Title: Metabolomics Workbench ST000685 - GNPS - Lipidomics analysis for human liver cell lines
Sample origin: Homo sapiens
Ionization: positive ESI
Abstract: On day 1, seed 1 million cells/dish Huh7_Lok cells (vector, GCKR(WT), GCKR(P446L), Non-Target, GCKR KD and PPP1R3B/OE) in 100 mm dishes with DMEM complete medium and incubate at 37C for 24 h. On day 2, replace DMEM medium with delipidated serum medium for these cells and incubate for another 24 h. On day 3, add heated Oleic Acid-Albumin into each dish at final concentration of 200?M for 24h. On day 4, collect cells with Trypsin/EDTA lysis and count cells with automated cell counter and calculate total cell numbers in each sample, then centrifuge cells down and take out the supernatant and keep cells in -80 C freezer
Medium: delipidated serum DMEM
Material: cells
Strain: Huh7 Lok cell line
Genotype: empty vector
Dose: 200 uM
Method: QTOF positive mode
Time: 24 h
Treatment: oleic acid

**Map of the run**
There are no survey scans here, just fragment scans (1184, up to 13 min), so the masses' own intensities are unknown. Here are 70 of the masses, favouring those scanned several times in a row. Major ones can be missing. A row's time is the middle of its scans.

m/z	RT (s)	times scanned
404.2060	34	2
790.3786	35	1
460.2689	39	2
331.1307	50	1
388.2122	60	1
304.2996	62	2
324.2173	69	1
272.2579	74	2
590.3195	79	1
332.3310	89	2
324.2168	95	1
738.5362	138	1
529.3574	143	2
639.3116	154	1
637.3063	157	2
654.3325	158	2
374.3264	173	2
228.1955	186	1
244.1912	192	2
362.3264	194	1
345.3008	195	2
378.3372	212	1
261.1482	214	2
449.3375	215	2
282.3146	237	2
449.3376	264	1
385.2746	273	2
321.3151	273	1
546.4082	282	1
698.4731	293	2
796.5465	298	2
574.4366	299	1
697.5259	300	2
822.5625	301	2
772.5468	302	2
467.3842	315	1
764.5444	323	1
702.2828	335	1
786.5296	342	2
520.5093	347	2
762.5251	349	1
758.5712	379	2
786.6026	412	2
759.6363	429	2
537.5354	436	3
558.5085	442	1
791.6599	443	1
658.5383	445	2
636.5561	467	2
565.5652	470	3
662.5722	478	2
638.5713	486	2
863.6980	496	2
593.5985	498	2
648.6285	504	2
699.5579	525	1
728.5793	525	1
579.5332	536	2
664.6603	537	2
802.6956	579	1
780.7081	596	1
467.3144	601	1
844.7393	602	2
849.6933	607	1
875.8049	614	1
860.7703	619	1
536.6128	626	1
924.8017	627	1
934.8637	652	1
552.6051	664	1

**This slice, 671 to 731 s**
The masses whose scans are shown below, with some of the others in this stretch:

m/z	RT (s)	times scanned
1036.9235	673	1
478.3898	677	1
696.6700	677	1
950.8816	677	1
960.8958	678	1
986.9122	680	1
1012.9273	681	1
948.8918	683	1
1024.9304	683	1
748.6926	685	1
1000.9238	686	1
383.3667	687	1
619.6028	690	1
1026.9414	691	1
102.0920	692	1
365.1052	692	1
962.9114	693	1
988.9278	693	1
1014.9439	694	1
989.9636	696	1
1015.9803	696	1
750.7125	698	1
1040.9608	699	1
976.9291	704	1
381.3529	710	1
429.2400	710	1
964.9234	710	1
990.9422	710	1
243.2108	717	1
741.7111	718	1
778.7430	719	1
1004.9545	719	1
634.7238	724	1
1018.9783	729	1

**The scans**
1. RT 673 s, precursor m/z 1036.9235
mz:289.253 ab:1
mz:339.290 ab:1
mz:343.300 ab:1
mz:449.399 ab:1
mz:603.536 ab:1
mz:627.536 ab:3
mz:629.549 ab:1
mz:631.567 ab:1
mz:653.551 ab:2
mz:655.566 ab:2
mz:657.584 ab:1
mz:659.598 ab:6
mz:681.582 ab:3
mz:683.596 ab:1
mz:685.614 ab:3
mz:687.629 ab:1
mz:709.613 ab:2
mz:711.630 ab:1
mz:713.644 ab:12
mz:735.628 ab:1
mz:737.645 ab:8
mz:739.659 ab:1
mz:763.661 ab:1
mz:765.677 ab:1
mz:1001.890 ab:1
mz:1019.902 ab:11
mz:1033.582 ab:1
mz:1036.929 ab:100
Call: Tentative composition C67H122NO6+.
Peaks: 1036.929 precursor | 1019.902 C67H119O6+ (loss of NH3) | 1001.890 C67H117O5+ (loss of H2O + NH3) | 765.677 C51H89O4+ | 763.661 C51H87O4+ | 739.659 C49H87O4+ | 737.645 C49H85O4+ | 735.628 C49H83O4+ | 713.644 C47H85O4+ | 711.630 C47H83O4+ | 709.613 C47H81O4+ | 687.629 C45H83O4+ | 685.614 C45H81O4+ | 683.596 C45H79O4+ | 681.582 C45H77O4+ | 659.598 C43H79O4+ | 657.584 C43H77O4+ | 655.566 C43H75O4+ | 653.551 C43H73O4+ | 631.567 C41H75O4+ | 629.549 C41H73O4+ | 627.536 C41H71O4+ | 449.399 C29H53O3+ | 343.300 C24H39O+ | 339.290 C21H39O3+ | 289.253 C20H33O+

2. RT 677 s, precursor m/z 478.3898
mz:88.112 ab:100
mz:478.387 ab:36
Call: Tentative composition C29H52NO4+. Confidence 0.57.
Peaks: 478.387 precursor | 88.112 C5H14N+

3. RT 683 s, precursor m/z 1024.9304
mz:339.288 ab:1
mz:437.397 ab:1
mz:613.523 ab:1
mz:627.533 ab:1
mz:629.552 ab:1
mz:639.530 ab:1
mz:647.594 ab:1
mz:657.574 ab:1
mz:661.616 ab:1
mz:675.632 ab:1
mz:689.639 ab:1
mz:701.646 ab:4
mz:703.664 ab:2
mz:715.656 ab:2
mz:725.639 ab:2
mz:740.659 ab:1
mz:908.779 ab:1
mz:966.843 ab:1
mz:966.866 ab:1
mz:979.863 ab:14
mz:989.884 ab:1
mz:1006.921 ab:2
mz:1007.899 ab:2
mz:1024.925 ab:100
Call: Tentative composition C66H122NO6+.
Peaks: 1024.925 precursor | 1007.899 C66H119O6+ (loss of NH3) | 989.884 C66H117O5+ (loss of H2O + NH3) | 979.863 C64H115O6+ (loss of C2H7N) | 966.843 C62H112NO6+ (loss of C4H10) | 725.639 C48H85O4+ | 715.656 C47H87O4+ | 703.664 C49H85NO+• | 701.646 C46H85O4+ | 689.639 C45H85O4+ | 647.594 C42H79O4+ | 639.530 C42H71O4+ | 629.552 C41H73O4+ | 627.533 C41H71O4+ | 437.397 C28H53O3+ | 339.288 C21H39O3+

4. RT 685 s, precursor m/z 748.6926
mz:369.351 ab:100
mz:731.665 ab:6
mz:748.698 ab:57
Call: CE 24:3, C51H86O2, [M+NH4]+; cholesteryl ester by its class-specific fragments.
Peaks: 748.698 precursor | 731.665 C51H87O2+ (loss of NH3) | 369.351 C27H45+

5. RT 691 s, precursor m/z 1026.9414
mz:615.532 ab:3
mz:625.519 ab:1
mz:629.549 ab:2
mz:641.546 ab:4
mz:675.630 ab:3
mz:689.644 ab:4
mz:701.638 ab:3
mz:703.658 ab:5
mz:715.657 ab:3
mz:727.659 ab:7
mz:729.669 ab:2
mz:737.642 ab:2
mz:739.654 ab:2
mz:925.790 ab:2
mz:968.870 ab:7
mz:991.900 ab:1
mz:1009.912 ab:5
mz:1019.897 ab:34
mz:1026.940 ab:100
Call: Tentative composition C66H124NO6+. Confidence 0.80. Likely class: Glycerolipids.
Peaks: 1026.940 precursor | 1009.912 C66H121O6+ (loss of NH3) | 991.900 C66H119O5+ (loss of H2O + NH3) | 968.870 C63H116O6+• | 739.654 C49H87O4+ | 727.659 C48H87O4+ | 715.657 C47H87O4+ | 703.658 C46H87O4+ | 689.644 C45H85O4+ | 675.630 C44H83O4+ | 641.546 C42H73O4+ | 629.549 C41H73O4+ | 615.532 C40H71O4+

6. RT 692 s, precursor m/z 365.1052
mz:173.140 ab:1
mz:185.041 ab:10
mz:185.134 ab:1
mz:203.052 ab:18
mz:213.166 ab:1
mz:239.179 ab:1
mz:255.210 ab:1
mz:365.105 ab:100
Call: Ion C12H22NaO11+, likely [M+Na]+ of C12H22O11; structure open. Confidence 0.81.
Peaks: 365.105 precursor | 203.052 C6H12NaO6+ (loss of C6H10O5) | 185.041 C6H10NaO5+ (loss of C6H12O6)

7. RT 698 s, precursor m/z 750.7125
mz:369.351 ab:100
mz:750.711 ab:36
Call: [M+NH4]+ of CE 24:2, C51H88O2 (rule-based lipid annotation).
Peaks: 750.711 precursor | 369.351 C27H45+

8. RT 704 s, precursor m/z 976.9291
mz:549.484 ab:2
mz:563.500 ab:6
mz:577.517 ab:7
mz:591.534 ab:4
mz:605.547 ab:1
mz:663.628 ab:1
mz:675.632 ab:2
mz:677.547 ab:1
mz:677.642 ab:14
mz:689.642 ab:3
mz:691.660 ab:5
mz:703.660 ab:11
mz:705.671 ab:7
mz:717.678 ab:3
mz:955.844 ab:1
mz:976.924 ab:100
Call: Level 3: TG 59:1 | C62H118O6 | [M+NH4]+.
Peaks: 976.924 precursor | 717.678 C47H89O4+ | 705.671 C46H89O4+ | 703.660 C46H87O4+ | 691.660 C45H87O4+ | 689.642 C45H85O4+ | 677.642 C44H85O4+ | 663.628 C43H83O4+ | 605.547 C39H73O4+ | 591.534 C38H71O4+ | 577.517 C37H69O4+ | 563.500 C36H67O4+ | 549.484 C35H65O4+

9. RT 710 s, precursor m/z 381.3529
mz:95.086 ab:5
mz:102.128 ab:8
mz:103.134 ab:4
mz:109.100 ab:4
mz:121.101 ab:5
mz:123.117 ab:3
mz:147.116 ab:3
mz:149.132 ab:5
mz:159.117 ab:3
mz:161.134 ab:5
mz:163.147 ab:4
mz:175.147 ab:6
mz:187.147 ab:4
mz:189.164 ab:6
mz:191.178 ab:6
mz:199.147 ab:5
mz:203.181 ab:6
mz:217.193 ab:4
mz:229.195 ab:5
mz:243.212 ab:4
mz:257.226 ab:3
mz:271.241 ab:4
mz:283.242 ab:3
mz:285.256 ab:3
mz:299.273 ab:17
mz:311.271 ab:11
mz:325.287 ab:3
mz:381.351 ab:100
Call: Composition C28H45+; not identified further. Confidence 0.98. Likely class: Steroids and steroid derivatives.
Peaks: 381.351 precursor | 325.287 C24H37+ (loss of C4H8) | 299.273 C22H35+ (loss of C6H10) | 285.256 C21H33+ (loss of C7H12) | 283.242 C21H31+ (loss of C7H14) | 271.241 C20H31+ (loss of C8H14) | 257.226 C19H29+ (loss of C9H16) | 243.212 C18H27+ (loss of C10H18) | 229.195 C17H25+ (loss of C11H20) | 199.147 C15H19+ (loss of C13H26) | 191.178 C14H23+ (loss of C14H22) | 189.164 C14H21+ (loss of C14H24) | 187.147 C14H19+ (loss of C14H26) | 175.147 C13H19+ | 159.117 C12H15+ | 149.132 C11H17+ | 147.116 C11H15+ | 123.117 C9H15+ | 121.101 C9H13+ | 109.100 C8H13+

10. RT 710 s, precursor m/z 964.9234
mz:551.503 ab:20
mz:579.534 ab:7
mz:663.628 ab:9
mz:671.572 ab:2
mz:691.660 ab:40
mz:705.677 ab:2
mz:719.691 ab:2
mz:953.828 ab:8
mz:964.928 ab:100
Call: Level 3: TG 58:0 | C61H118O6 | [M+NH4]+.
Peaks: 964.928 precursor | 719.691 C47H91O4+ | 705.677 C46H89O4+ | 691.660 C45H87O4+ | 663.628 C43H83O4+ | 579.534 C37H71O4+ | 551.503 C35H67O4+

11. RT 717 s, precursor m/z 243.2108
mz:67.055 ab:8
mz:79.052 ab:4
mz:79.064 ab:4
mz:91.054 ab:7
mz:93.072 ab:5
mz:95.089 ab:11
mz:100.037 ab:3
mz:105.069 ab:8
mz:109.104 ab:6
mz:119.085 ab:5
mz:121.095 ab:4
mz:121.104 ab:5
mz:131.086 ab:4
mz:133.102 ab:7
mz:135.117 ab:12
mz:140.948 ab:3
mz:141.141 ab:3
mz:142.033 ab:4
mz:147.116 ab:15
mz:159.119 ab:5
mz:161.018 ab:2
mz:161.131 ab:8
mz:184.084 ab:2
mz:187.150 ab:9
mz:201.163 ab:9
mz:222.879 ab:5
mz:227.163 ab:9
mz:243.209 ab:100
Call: Tentative composition C18H27+. The call may need more than this one scan.

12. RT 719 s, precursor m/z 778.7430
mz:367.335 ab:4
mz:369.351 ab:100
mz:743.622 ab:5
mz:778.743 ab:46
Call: Composition C53H96NO2+; not identified further. Confidence 0.96. Likely class: Steroids and steroid derivatives.
Peaks: 778.743 precursor | 369.351 C27H45+ | 367.335 C27H43+

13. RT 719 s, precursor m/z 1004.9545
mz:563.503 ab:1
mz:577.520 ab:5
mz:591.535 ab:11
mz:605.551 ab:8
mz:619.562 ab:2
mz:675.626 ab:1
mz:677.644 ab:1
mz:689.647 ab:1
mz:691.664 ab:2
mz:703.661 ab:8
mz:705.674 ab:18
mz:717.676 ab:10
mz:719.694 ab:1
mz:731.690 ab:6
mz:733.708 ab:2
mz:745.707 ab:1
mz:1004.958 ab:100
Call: [M+NH4]+ of TG 61:1, C64H122O6 (rule-based lipid annotation).
Peaks: 1004.958 precursor | 745.707 C49H93O4+ | 733.708 C48H93O4+ | 731.690 C48H91O4+ | 719.694 C47H91O4+ | 717.676 C47H89O4+ | 705.674 C46H89O4+ | 703.661 C46H87O4+ | 689.647 C45H85O4+ | 677.644 C44H85O4+ | 675.626 C44H83O4+ | 619.562 C40H75O4+ | 605.551 C39H73O4+ | 591.535 C38H71O4+ | 577.520 C37H69O4+ | 563.503 C36H67O4+

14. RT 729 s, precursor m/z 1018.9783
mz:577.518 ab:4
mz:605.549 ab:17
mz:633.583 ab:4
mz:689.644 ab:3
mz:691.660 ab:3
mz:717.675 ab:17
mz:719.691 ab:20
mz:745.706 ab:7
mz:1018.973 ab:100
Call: triacylglycerol; TG 62:1; C65H124O6; [M+NH4]+.
Peaks: 1018.973 precursor | 745.706 C49H93O4+ | 719.691 C47H91O4+ | 717.675 C47H89O4+ | 691.660 C45H87O4+ | 689.644 C45H85O4+ | 633.583 C41H77O4+ | 605.549 C39H73O4+ | 577.518 C37H69O4+

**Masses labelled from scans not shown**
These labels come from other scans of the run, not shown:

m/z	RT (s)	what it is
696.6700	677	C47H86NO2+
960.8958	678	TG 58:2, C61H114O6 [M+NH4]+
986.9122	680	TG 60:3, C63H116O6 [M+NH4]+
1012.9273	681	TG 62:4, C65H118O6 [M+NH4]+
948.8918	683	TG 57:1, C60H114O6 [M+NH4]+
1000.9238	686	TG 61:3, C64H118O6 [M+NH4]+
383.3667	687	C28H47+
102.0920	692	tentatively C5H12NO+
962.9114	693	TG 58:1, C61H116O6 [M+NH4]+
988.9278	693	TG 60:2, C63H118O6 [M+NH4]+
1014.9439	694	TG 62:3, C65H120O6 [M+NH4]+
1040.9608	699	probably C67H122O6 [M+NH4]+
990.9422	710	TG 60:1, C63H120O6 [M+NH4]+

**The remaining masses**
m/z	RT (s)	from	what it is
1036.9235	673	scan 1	tentatively C67H122NO6+
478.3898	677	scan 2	tentatively C29H52NO4+
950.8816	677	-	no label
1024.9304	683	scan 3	tentatively C66H122NO6+
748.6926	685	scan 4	CE 24:3, C51H86O2 [M+NH4]+
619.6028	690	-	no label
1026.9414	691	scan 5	tentatively C66H124NO6+
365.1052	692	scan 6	probably C12H22O11 [M+Na]+
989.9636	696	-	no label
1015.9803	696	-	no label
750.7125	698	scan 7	CE 24:2, C51H88O2 [M+NH4]+
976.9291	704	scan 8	TG 59:1, C62H118O6 [M+NH4]+
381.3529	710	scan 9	C28H45+
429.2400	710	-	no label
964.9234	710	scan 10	TG 58:0, C61H118O6 [M+NH4]+
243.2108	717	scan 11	tentatively C18H27+
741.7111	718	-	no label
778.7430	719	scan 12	C53H96NO2+
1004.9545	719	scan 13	TG 61:1, C64H122O6 [M+NH4]+
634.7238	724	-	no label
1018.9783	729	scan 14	TG 62:1, C65H124O6 [M+NH4]+